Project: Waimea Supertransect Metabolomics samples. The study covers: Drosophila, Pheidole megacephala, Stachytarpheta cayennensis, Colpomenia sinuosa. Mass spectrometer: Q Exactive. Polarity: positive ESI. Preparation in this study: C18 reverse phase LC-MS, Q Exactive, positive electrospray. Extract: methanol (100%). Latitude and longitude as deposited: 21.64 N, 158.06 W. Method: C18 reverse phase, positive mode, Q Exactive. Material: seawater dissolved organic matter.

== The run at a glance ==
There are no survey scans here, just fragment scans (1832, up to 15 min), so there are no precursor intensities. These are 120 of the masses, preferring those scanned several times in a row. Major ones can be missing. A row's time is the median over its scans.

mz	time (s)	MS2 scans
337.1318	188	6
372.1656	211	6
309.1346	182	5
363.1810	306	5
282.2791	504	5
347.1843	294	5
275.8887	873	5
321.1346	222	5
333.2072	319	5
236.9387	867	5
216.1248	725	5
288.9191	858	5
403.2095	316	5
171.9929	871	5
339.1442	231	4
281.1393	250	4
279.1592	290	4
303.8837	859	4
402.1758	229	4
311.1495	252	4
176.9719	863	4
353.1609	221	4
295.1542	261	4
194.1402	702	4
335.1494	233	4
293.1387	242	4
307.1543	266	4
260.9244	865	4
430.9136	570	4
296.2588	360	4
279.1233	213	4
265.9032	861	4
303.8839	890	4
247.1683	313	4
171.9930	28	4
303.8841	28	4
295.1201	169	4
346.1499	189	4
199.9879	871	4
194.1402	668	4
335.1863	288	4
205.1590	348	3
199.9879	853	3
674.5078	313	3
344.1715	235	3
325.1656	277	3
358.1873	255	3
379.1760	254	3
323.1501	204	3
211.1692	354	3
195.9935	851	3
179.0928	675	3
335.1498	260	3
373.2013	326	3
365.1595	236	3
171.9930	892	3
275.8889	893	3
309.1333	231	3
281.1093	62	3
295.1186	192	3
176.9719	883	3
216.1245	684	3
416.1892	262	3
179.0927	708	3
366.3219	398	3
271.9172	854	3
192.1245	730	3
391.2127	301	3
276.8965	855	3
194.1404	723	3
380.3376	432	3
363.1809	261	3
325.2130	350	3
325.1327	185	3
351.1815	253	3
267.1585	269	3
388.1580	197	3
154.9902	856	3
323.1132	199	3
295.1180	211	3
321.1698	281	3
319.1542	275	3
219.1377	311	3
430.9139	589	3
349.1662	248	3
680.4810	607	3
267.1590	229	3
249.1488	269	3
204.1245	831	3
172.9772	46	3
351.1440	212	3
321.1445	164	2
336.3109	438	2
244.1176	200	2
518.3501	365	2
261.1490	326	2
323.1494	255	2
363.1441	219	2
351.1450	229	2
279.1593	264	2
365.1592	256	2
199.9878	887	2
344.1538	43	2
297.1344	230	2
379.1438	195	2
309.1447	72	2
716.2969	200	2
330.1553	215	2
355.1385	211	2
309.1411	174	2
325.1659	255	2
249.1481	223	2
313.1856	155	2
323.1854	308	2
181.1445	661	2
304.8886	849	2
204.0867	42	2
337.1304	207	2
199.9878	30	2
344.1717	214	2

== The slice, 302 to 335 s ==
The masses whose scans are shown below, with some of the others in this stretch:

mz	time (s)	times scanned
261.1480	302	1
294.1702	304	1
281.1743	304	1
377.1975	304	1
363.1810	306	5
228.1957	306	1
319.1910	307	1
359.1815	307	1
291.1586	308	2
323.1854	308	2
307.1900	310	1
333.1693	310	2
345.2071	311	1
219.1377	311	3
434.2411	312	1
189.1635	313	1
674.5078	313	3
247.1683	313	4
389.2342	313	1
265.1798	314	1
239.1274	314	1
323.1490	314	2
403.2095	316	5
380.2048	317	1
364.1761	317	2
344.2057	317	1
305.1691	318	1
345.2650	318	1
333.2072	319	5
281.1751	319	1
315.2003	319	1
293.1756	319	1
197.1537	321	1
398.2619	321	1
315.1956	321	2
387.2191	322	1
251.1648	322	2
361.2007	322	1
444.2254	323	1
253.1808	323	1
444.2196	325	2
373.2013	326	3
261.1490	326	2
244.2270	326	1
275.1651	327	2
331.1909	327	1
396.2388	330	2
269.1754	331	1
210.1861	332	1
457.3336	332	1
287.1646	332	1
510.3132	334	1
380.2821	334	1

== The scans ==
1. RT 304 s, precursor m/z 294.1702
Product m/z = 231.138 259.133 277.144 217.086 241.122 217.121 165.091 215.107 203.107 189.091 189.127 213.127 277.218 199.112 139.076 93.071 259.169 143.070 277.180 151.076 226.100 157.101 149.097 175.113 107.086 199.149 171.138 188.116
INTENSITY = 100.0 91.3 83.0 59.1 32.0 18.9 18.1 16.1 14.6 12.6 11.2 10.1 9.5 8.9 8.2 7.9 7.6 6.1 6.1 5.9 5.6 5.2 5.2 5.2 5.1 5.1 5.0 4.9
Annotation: Likely formula C16H20O4 ([M+NH4]+, ion C16H24NO4+).
Ranked candidates for C16H20O4 [M+NH4]+: CC1=C(C)C(=O)C(CCC2(C)CCC(=O)O2)=C(C)C1=O (24%); CC(=CCC1=C(C)C(=O)C(C)=C(C)C1=O)CCC(=O)O (16%); none of these (60%)
Peak formulas, by exact mass: 93.071 = C7H9+; 107.086 = C8H11+; 139.076 = C8H11O2+; 143.070 = C7H11O3+; 149.097 = C10H13O+; 151.076 = C9H11O2+; 157.101 = C12H13+; 165.091 = C10H13O2+; 171.138 = C10H19O2+; 175.113 = C12H15O+; 189.091 = C12H13O2+; 189.127 = C13H17O+; 199.112 = C14H15O+; 199.149 = C15H19+; 203.107 = C13H15O2+; 213.127 = C15H17O+; 215.107 = C14H15O2+; 217.086 = C13H13O3+; 231.138 = C15H19O2+; 241.122 = C16H17O2+; 259.133 = C16H19O3+; 277.144 = C16H21O4+

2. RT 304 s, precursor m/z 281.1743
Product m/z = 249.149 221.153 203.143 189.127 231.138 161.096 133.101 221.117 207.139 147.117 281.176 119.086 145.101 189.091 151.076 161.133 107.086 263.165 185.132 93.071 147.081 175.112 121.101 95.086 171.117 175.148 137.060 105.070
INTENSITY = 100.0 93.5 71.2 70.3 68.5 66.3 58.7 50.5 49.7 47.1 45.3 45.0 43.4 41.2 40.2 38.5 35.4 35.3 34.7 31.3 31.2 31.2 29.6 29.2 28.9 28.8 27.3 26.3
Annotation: The ion is C16H25O4+.
Peak formulas, by exact mass: 93.071 = C7H9+; 95.086 = C7H11+; 105.070 = C8H9+; 107.086 = C8H11+; 119.086 = C9H11+; 121.101 = C9H13+; 133.101 = C10H13+; 137.060 = C8H9O2+; 145.101 = C11H13+; 147.081 = C10H11O+; 147.117 = C11H15+; 151.076 = C9H11O2+; 161.096 = C11H13O+; 161.133 = C12H17+; 171.117 = C13H15+; 175.112 = C12H15O+; 175.148 = C13H19+; 185.132 = C14H17+; 189.127 = C13H17O+; 203.143 = C14H19O+; 207.139 = C13H19O2+; 221.117 = C13H17O3+; 221.153 = C14H21O2+; 231.138 = C15H19O2+; 249.149 = C15H21O3+; 263.165 = C16H23O3+; 281.176 = precursor

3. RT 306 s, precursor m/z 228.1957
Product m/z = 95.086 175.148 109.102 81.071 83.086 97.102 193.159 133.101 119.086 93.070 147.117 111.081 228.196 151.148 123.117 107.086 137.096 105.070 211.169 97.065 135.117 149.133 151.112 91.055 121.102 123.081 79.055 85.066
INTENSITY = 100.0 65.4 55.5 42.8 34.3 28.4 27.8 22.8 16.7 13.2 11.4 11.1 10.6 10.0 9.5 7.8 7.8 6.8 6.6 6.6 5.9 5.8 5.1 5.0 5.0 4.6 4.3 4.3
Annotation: The ion is C13H26NO2+. Class: Fatty Acyls.
Peak formulas, by exact mass: 79.055 = C6H7+; 81.071 = C6H9+; 83.086 = C6H11+; 85.066 = C5H9O+; 91.055 = C7H7+; 93.070 = C7H9+; 95.086 = C7H11+; 97.065 = C6H9O+; 97.102 = C7H13+; 105.070 = C8H9+; 107.086 = C8H11+; 109.102 = C8H13+; 111.081 = C7H11O+; 119.086 = C9H11+; 121.102 = C9H13+; 123.081 = C8H11O+; 123.117 = C9H15+; 133.101 = C10H13+; 135.117 = C10H15+; 147.117 = C11H15+; 149.133 = C11H17+; 151.112 = C10H15O+; 151.148 = C11H19+; 175.148 = C13H19+; 193.159 = C13H21O+; 211.169 = C13H23O2+; 228.196 = precursor

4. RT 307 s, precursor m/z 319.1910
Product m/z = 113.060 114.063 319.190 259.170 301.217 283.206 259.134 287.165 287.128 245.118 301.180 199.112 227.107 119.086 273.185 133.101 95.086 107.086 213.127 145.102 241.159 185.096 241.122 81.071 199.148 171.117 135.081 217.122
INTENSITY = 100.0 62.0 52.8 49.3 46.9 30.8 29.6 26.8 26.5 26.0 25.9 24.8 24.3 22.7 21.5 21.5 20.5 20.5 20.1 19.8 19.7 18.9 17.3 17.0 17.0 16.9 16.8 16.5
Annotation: The ion is C19H27O4+.
Peak formulas, by exact mass: 81.071 = C6H9+; 95.086 = C7H11+; 107.086 = C8H11+; 113.060 = C6H9O2+; 119.086 = C9H11+; 133.101 = C10H13+; 135.081 = C9H11O+; 145.102 = C11H13+; 171.117 = C13H15+; 185.096 = C13H13O+; 199.112 = C14H15O+; 199.148 = C15H19+; 213.127 = C15H17O+; 217.122 = C14H17O2+; 241.159 = C17H21O+; 245.118 = C15H17O3+; 259.134 = C16H19O3+; 259.170 = C17H23O2+; 273.185 = C18H25O2+; 287.165 = C18H23O3+; 301.180 = C19H25O3+; 319.190 = precursor

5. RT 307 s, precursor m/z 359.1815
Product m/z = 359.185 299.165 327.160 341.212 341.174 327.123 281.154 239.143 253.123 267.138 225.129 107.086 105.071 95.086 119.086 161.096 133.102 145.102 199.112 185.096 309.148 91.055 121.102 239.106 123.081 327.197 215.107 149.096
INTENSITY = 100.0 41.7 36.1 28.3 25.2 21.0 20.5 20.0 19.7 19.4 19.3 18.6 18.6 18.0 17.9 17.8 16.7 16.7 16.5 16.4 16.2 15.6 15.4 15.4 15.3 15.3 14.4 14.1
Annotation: Tentative composition C19H28NaO5+. This ion alone may not settle the call.
Peak formulas, by exact mass: 91.055 = C7H7+; 95.086 = C7H11+; 105.071 = C8H9+; 107.086 = C8H11+; 119.086 = C9H11+; 121.102 = C9H13+; 123.081 = C8H11O+; 133.102 = C10H13+; 145.102 = C11H13+; 149.096 = C10H13O+; 161.096 = C11H13O+; 185.096 = C13H13O+; 199.112 = C14H15O+; 215.107 = C14H15O2+; 225.129 = C16H17O+; 239.143 = C17H19O+; 253.123 = C17H17O2+; 267.138 = C18H19O2+; 281.154 = C19H21O2+; 327.160 = C18H24NaO4+; 341.174 = C19H26NaO4+; 359.185 = precursor

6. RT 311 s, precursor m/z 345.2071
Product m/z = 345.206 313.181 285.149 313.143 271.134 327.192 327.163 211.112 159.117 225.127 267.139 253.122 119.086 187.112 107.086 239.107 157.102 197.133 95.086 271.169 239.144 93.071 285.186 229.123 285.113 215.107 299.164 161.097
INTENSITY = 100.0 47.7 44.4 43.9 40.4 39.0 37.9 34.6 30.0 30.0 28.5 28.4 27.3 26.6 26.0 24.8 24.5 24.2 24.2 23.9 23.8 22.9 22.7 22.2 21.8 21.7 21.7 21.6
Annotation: The ion is C21H29O4+.
Peak formulas, by exact mass: 93.071 = C7H9+; 95.086 = C7H11+; 107.086 = C8H11+; 119.086 = C9H11+; 157.102 = C12H13+; 159.117 = C12H15+; 161.097 = C11H13O+; 187.112 = C13H15O+; 197.133 = C15H17+; 211.112 = C15H15O+; 215.107 = C14H15O2+; 225.127 = C16H17O+; 229.123 = C15H17O2+; 239.144 = C17H19O+; 267.139 = C18H19O2+; 271.134 = C17H19O3+; 271.169 = C18H23O2+; 285.149 = C18H21O3+; 285.186 = C19H25O2+; 299.164 = C19H23O3+; 313.181 = C20H25O3+; 345.206 = precursor

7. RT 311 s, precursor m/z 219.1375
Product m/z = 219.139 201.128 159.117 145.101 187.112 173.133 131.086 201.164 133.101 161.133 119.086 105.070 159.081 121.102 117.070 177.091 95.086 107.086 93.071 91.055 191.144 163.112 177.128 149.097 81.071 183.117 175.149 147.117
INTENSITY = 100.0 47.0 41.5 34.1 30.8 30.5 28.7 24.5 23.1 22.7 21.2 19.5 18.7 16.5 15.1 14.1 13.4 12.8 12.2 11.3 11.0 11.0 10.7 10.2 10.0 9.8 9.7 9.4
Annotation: The ion is C14H19O2+.
Peak formulas, by exact mass: 81.071 = C6H9+; 91.055 = C7H7+; 93.071 = C7H9+; 95.086 = C7H11+; 105.070 = C8H9+; 107.086 = C8H11+; 117.070 = C9H9+; 119.086 = C9H11+; 121.102 = C9H13+; 131.086 = C10H11+; 133.101 = C10H13+; 145.101 = C11H13+; 147.117 = C11H15+; 149.097 = C10H13O+; 159.081 = C11H11O+; 159.117 = C12H15+; 161.133 = C12H17+; 163.112 = C11H15O+; 173.133 = C13H17+; 175.149 = C13H19+; 177.091 = C11H13O2+; 177.128 = C12H17O+; 183.117 = C14H15+; 187.112 = C13H15O+; 191.144 = C13H19O+; 201.128 = C14H17O+; 219.139 = precursor

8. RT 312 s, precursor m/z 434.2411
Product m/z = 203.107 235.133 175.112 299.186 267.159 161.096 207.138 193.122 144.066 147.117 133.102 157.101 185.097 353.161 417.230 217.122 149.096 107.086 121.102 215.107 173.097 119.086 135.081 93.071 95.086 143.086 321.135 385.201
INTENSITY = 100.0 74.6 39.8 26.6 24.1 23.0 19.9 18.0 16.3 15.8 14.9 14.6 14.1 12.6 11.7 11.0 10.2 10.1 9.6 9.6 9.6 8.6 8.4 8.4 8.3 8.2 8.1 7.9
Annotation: Fragments with one fitting formula: 157.101 C12H13+, 147.117 C11H15+, 144.066 C6H10NO3+, 143.086 C11H11+, 133.102 C10H13+, 121.102 C9H13+, 119.086 C9H11+, 107.086 C8H11+, 95.086 C7H11+, 93.071 C7H9+. Formula candidates: C20H36NO9+ 0.19. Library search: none.

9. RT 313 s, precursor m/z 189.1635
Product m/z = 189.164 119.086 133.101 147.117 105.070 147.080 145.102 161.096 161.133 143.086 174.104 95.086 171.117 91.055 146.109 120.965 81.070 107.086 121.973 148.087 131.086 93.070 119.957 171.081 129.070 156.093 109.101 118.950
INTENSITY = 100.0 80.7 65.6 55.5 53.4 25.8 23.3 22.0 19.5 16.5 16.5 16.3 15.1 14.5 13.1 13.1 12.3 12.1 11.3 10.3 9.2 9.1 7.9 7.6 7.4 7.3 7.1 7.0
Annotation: The ion is C14H21+.
Peak formulas, by exact mass: 81.070 = C6H9+; 91.055 = C7H7+; 93.070 = C7H9+; 95.086 = C7H11+; 105.070 = C8H9+; 107.086 = C8H11+; 109.101 = C8H13+; 119.086 = C9H11+; 131.086 = C10H11+; 133.101 = C10H13+; 145.102 = C11H13+; 146.109 = C11H14+•; 147.117 = C11H15+; 161.133 = C12H17+; 189.164 = precursor

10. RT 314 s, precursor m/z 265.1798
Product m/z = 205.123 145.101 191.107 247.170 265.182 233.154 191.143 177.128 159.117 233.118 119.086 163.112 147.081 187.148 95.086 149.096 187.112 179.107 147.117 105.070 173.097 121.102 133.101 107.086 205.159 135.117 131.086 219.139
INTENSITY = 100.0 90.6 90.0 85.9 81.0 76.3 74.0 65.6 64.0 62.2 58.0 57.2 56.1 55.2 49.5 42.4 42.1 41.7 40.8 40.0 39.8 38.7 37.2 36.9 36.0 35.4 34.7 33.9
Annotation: The ion is C16H25O3+.
Peak formulas, by exact mass: 95.086 = C7H11+; 105.070 = C8H9+; 107.086 = C8H11+; 119.086 = C9H11+; 121.102 = C9H13+; 131.086 = C10H11+; 133.101 = C10H13+; 135.117 = C10H15+; 145.101 = C11H13+; 147.081 = C10H11O+; 147.117 = C11H15+; 149.096 = C10H13O+; 159.117 = C12H15+; 163.112 = C11H15O+; 177.128 = C12H17O+; 179.107 = C11H15O2+; 187.112 = C13H15O+; 187.148 = C14H19+; 191.107 = C12H15O2+; 191.143 = C13H19O+; 205.123 = C13H17O2+; 205.159 = C14H21O+; 219.139 = C14H19O2+; 233.154 = C15H21O2+; 247.170 = C16H23O2+; 265.182 = precursor

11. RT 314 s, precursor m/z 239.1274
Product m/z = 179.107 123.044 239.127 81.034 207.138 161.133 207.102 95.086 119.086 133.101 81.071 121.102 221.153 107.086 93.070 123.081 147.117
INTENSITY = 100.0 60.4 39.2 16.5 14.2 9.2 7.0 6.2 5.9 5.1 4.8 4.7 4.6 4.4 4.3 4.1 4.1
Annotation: Likely formula C13H18O4 ([M+H]+, ion C13H19O4+).
Peak formulas, by exact mass: 81.034 = C5H5O+; 81.071 = C6H9+; 93.070 = C7H9+; 95.086 = C7H11+; 107.086 = C8H11+; 119.086 = C9H11+; 121.102 = C9H13+; 123.044 = C7H7O2+; 123.081 = C8H11O+; 133.101 = C10H13+; 147.117 = C11H15+; 161.133 = C12H17+; 179.107 = C11H15O2+; 207.102 = C12H15O3+; 239.127 = precursor

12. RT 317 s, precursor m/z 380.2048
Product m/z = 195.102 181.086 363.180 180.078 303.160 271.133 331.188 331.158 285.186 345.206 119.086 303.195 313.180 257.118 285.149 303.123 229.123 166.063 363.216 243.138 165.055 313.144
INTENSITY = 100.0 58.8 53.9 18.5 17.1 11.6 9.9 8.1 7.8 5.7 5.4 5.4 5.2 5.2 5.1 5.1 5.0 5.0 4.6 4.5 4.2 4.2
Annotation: Likely formula C20H26O6 ([M+NH4]+, ion C20H30NO6+).
Ranked candidates for C20H26O6 [M+NH4]+: COc1cc(CCc2cc(OC)c(OC)c(OC)c2)cc(OC)c1OC (12%); none of these (88%)
Peak formulas, by exact mass: 119.086 = C9H11+; 165.055 = C9H9O3+; 180.078 = C10H12O3+•; 181.086 = C10H13O3+; 195.102 = C11H15O3+; 229.123 = C15H17O2+; 243.138 = C16H19O2+; 271.133 = C17H19O3+; 285.149 = C18H21O3+; 285.186 = C19H25O2+; 303.123 = C17H19O5+; 303.160 = C18H23O4+; 303.195 = C19H27O3+; 313.144 = C19H21O4+; 363.180 = C20H27O6+

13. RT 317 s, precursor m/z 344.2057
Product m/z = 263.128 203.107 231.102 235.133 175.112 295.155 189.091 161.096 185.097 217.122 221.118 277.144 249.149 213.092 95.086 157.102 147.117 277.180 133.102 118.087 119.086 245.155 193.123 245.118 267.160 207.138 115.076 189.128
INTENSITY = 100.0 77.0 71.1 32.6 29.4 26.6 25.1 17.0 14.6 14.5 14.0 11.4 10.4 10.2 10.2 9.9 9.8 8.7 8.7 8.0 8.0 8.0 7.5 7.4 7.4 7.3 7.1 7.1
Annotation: Likely formula C17H26O6 ([M+NH4]+, ion C17H30NO6+).
Peak formulas, by exact mass: 95.086 = C7H11+; 115.076 = C6H11O2+; 119.086 = C9H11+; 133.102 = C10H13+; 147.117 = C11H15+; 157.102 = C12H13+; 161.096 = C11H13O+; 175.112 = C12H15O+; 185.097 = C13H13O+; 189.091 = C12H13O2+; 189.128 = C13H17O+; 193.123 = C12H17O2+; 207.138 = C13H19O2+; 213.092 = C14H13O2+; 217.122 = C14H17O2+; 231.102 = C14H15O3+; 235.133 = C14H19O3+; 245.118 = C15H17O3+; 245.155 = C16H21O2+; 249.149 = C15H21O3+; 263.128 = C15H19O4+; 267.160 = C15H23O4+; 277.144 = C16H21O4+; 295.155 = C16H23O5+

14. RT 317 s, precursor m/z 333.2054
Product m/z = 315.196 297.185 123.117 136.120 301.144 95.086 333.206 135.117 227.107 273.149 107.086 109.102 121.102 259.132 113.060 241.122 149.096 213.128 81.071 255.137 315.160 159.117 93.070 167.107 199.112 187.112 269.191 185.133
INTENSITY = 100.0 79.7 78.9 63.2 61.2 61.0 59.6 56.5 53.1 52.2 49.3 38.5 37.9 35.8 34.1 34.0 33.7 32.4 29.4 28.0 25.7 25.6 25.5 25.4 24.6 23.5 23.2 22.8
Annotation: The ion is C20H29O4+.
Peak formulas, by exact mass: 81.071 = C6H9+; 93.070 = C7H9+; 95.086 = C7H11+; 107.086 = C8H11+; 109.102 = C8H13+; 113.060 = C6H9O2+; 121.102 = C9H13+; 123.117 = C9H15+; 135.117 = C10H15+; 149.096 = C10H13O+; 159.117 = C12H15+; 167.107 = C10H15O2+; 185.133 = C14H17+; 187.112 = C13H15O+; 199.112 = C14H15O+; 213.128 = C15H17O+; 255.137 = C17H19O2+; 269.191 = C19H25O+; 273.149 = C17H21O3+; 297.185 = C20H25O2+; 315.196 = C20H27O3+; 333.206 = precursor

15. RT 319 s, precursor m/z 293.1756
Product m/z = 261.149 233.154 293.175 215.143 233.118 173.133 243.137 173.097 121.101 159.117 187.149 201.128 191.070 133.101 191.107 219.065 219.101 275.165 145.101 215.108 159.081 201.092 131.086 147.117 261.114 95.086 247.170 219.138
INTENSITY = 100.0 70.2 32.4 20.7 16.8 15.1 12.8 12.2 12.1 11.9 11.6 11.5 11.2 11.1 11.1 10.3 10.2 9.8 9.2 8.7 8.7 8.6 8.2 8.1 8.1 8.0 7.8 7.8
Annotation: The ion is C17H25O4+.
Peak formulas, by exact mass: 95.086 = C7H11+; 121.101 = C9H13+; 131.086 = C10H11+; 133.101 = C10H13+; 145.101 = C11H13+; 147.117 = C11H15+; 159.081 = C11H11O+; 159.117 = C12H15+; 173.097 = C12H13O+; 173.133 = C13H17+; 187.149 = C14H19+; 191.070 = C11H11O3+; 191.107 = C12H15O2+; 201.128 = C14H17O+; 215.108 = C14H15O2+; 215.143 = C15H19O+; 219.138 = C14H19O2+; 233.118 = C14H17O3+; 233.154 = C15H21O2+; 247.170 = C16H23O2+; 261.149 = C16H21O3+; 275.165 = C17H23O3+; 293.175 = precursor

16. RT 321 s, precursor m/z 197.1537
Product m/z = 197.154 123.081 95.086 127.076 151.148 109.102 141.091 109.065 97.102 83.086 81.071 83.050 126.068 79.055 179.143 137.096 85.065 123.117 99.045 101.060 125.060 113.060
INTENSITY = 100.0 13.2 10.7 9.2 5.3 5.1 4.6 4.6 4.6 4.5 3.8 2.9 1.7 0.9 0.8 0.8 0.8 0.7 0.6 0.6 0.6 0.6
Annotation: Likely formula C12H20O2 ([M+H]+, ion C12H21O2+).
Ranked candidates for C12H20O2 [M+H]+: 3,4,5-Trimethyl-5-pentyl-5H-furan-2-one, CCCCCC1(C)OC(=O)C(C)=C1C (9%); 2-hexyl-2,5-dimethylfuran-3-one, CCCCCCC1(C)OC(C)=CC1=O (4%); 4-hexyl-5,5-dimethylfuran-2-one, CCCCCCC1=CC(=O)OC1(C)C (3%); none of these (84%)
Peak formulas, by exact mass: 79.055 = C6H7+; 81.071 = C6H9+; 83.050 = C5H7O+; 83.086 = C6H11+; 85.065 = C5H9O+; 95.086 = C7H11+; 97.102 = C7H13+; 99.045 = C5H7O2+; 101.060 = C5H9O2+; 109.065 = C7H9O+; 109.102 = C8H13+; 113.060 = C6H9O2+; 123.081 = C8H11O+; 123.117 = C9H15+; 125.060 = C7H9O2+; 127.076 = C7H11O2+; 137.096 = C9H13O+; 141.091 = C8H13O2+; 151.148 = C11H19+; 179.143 = C12H19O+; 197.154 = precursor

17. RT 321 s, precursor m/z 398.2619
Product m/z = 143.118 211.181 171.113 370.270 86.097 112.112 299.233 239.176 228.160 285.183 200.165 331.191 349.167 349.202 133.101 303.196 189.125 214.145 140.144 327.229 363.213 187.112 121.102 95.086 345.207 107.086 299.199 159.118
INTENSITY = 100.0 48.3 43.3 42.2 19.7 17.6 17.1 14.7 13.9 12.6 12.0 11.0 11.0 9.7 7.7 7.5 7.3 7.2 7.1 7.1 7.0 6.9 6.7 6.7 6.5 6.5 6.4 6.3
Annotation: Fragments with one fitting formula: 159.118 C12H15+, 140.144 C9H18N+, 133.101 C10H13+, 121.102 C9H13+, 112.112 C7H14N+, 107.086 C8H11+, 95.086 C7H11+, 86.097 C5H12N+. Often a marker: 86.097 (leucine or isoleucine immonium); isomers are possible. No confident formula. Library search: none.

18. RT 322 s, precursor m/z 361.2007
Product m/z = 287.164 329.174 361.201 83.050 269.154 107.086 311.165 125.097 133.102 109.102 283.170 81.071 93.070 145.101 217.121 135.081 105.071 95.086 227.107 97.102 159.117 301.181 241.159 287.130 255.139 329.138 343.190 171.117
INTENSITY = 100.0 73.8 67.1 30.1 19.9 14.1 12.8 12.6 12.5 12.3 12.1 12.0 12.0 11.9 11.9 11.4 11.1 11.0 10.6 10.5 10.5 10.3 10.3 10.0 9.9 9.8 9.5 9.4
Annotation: The ion is C21H29O5+.
Peak formulas, by exact mass: 81.071 = C6H9+; 83.050 = C5H7O+; 93.070 = C7H9+; 95.086 = C7H11+; 97.102 = C7H13+; 105.071 = C8H9+; 107.086 = C8H11+; 109.102 = C8H13+; 125.097 = C8H13O+; 133.102 = C10H13+; 135.081 = C9H11O+; 145.101 = C11H13+; 159.117 = C12H15+; 171.117 = C13H15+; 227.107 = C15H15O2+; 241.159 = C17H21O+; 255.139 = C17H19O2+; 269.154 = C18H21O2+; 283.170 = C19H23O2+; 287.130 = C17H19O4+; 287.164 = C18H23O3+; 301.181 = C19H25O3+; 311.165 = C20H23O3+; 329.174 = C20H25O4+; 343.190 = C21H27O4+; 361.201 = precursor

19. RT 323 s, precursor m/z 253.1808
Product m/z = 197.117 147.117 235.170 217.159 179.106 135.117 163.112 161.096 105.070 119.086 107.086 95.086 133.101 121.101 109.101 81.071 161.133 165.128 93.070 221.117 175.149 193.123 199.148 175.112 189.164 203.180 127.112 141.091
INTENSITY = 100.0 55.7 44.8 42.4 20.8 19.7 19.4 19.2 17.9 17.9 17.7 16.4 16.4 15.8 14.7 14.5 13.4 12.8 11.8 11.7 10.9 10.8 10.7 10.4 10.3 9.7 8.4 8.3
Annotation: Likely formula C15H24O3 ([M+H]+, ion C15H25O3+).
Peak formulas, by exact mass: 81.071 = C6H9+; 93.070 = C7H9+; 95.086 = C7H11+; 105.070 = C8H9+; 107.086 = C8H11+; 109.101 = C8H13+; 119.086 = C9H11+; 121.101 = C9H13+; 127.112 = C8H15O+; 133.101 = C10H13+; 135.117 = C10H15+; 141.091 = C8H13O2+; 147.117 = C11H15+; 161.133 = C12H17+; 163.112 = C11H15O+; 165.128 = C11H17O+; 175.112 = C12H15O+; 175.149 = C13H19+; 179.106 = C11H15O2+; 189.164 = C14H21+; 193.123 = C12H17O2+; 197.117 = C11H17O3+; 199.148 = C15H19+; 217.159 = C15H21O+; 235.170 = C15H23O2+

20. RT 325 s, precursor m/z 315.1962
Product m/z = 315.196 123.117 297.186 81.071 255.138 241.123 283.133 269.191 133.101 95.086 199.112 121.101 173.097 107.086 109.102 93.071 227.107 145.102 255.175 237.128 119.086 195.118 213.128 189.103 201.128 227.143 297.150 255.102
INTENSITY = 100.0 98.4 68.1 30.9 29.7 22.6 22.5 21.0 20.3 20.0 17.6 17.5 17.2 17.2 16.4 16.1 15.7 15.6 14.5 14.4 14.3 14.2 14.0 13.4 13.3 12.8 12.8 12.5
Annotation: The ion is C20H27O3+.
Peak formulas, by exact mass: 81.071 = C6H9+; 93.071 = C7H9+; 95.086 = C7H11+; 107.086 = C8H11+; 109.102 = C8H13+; 119.086 = C9H11+; 121.101 = C9H13+; 123.117 = C9H15+; 133.101 = C10H13+; 145.102 = C11H13+; 173.097 = C12H13O+; 195.118 = C15H15+; 199.112 = C14H15O+; 201.128 = C14H17O+; 213.128 = C15H17O+; 227.107 = C15H15O2+; 227.143 = C16H19O+; 237.128 = C17H17O+; 241.123 = C16H17O2+; 255.138 = C17H19O2+; 255.175 = C18H23O+; 269.191 = C19H25O+; 297.186 = C20H25O2+; 315.196 = precursor

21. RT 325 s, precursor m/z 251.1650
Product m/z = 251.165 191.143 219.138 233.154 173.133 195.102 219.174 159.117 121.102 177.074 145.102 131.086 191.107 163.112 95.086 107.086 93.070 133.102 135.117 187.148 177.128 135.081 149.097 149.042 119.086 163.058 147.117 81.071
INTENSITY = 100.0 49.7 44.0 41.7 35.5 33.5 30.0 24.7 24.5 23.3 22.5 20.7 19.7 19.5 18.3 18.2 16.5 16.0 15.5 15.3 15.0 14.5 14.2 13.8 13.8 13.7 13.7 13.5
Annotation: Likely formula C15H22O3 ([M+H]+, ion C15H23O3+).
Peak formulas, by exact mass: 81.071 = C6H9+; 93.070 = C7H9+; 95.086 = C7H11+; 107.086 = C8H11+; 119.086 = C9H11+; 121.102 = C9H13+; 131.086 = C10H11+; 133.102 = C10H13+; 135.081 = C9H11O+; 135.117 = C10H15+; 145.102 = C11H13+; 147.117 = C11H15+; 149.097 = C10H13O+; 159.117 = C12H15+; 163.112 = C11H15O+; 173.133 = C13H17+; 177.128 = C12H17O+; 187.148 = C14H19+; 191.107 = C12H15O2+; 191.143 = C13H19O+; 195.102 = C11H15O3+; 219.138 = C14H19O2+; 233.154 = C15H21O2+; 251.165 = precursor

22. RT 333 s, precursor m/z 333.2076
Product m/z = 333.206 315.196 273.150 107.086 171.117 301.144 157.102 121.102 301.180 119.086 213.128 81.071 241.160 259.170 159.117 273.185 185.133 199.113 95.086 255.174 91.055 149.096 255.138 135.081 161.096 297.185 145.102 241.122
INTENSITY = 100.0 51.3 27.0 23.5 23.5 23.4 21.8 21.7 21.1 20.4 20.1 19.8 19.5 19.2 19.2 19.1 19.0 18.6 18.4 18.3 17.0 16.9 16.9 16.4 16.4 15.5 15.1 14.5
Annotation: The ion is C20H29O4+.
Peak formulas, by exact mass: 81.071 = C6H9+; 91.055 = C7H7+; 95.086 = C7H11+; 107.086 = C8H11+; 119.086 = C9H11+; 121.102 = C9H13+; 135.081 = C9H11O+; 145.102 = C11H13+; 149.096 = C10H13O+; 157.102 = C12H13+; 159.117 = C12H15+; 161.096 = C11H13O+; 171.117 = C13H15+; 185.133 = C14H17+; 199.113 = C14H15O+; 213.128 = C15H17O+; 241.160 = C17H21O+; 255.138 = C17H19O2+; 255.174 = C18H23O+; 259.170 = C17H23O2+; 273.150 = C17H21O3+; 273.185 = C18H25O2+; 297.185 = C20H25O2+; 301.180 = C19H25O3+; 315.196 = C20H27O3+; 333.206 = precursor

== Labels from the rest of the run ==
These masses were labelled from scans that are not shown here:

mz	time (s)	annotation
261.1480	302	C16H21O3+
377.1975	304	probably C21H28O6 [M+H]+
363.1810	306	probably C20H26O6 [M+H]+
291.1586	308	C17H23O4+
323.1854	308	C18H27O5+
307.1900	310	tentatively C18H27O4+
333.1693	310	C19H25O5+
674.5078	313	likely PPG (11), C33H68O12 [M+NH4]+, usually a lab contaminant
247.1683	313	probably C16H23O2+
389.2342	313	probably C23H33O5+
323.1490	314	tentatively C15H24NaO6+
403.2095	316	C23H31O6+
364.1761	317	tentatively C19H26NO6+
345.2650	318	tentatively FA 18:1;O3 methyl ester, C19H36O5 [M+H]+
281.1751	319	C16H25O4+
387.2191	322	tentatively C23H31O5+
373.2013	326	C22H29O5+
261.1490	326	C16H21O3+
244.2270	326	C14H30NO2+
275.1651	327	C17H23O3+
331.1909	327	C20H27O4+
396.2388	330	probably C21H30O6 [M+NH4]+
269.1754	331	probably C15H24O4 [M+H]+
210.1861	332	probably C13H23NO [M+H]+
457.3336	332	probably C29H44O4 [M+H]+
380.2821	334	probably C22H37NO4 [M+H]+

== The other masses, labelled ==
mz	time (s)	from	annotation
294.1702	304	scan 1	probably C16H20O4 [M+NH4]+
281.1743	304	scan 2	C16H25O4+
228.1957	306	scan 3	C13H26NO2+
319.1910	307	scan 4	C19H27O4+
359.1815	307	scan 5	tentatively C19H28NaO5+
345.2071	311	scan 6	C21H29O4+
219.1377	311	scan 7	C14H19O2+
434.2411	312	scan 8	unassigned
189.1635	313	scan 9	C14H21+
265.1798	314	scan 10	C16H25O3+
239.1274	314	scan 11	probably C13H18O4 [M+H]+
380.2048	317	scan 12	probably C20H26O6 [M+NH4]+
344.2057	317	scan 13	probably C17H26O6 [M+NH4]+
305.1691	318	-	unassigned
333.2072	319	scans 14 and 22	C20H29O4+
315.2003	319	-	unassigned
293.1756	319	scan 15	C17H25O4+
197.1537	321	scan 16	probably C12H20O2 [M+H]+
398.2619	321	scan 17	unassigned
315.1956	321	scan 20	C20H27O3+
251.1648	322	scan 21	probably C15H22O3 [M+H]+
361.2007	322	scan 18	C21H29O5+
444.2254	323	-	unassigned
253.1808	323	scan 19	probably C15H24O3 [M+H]+
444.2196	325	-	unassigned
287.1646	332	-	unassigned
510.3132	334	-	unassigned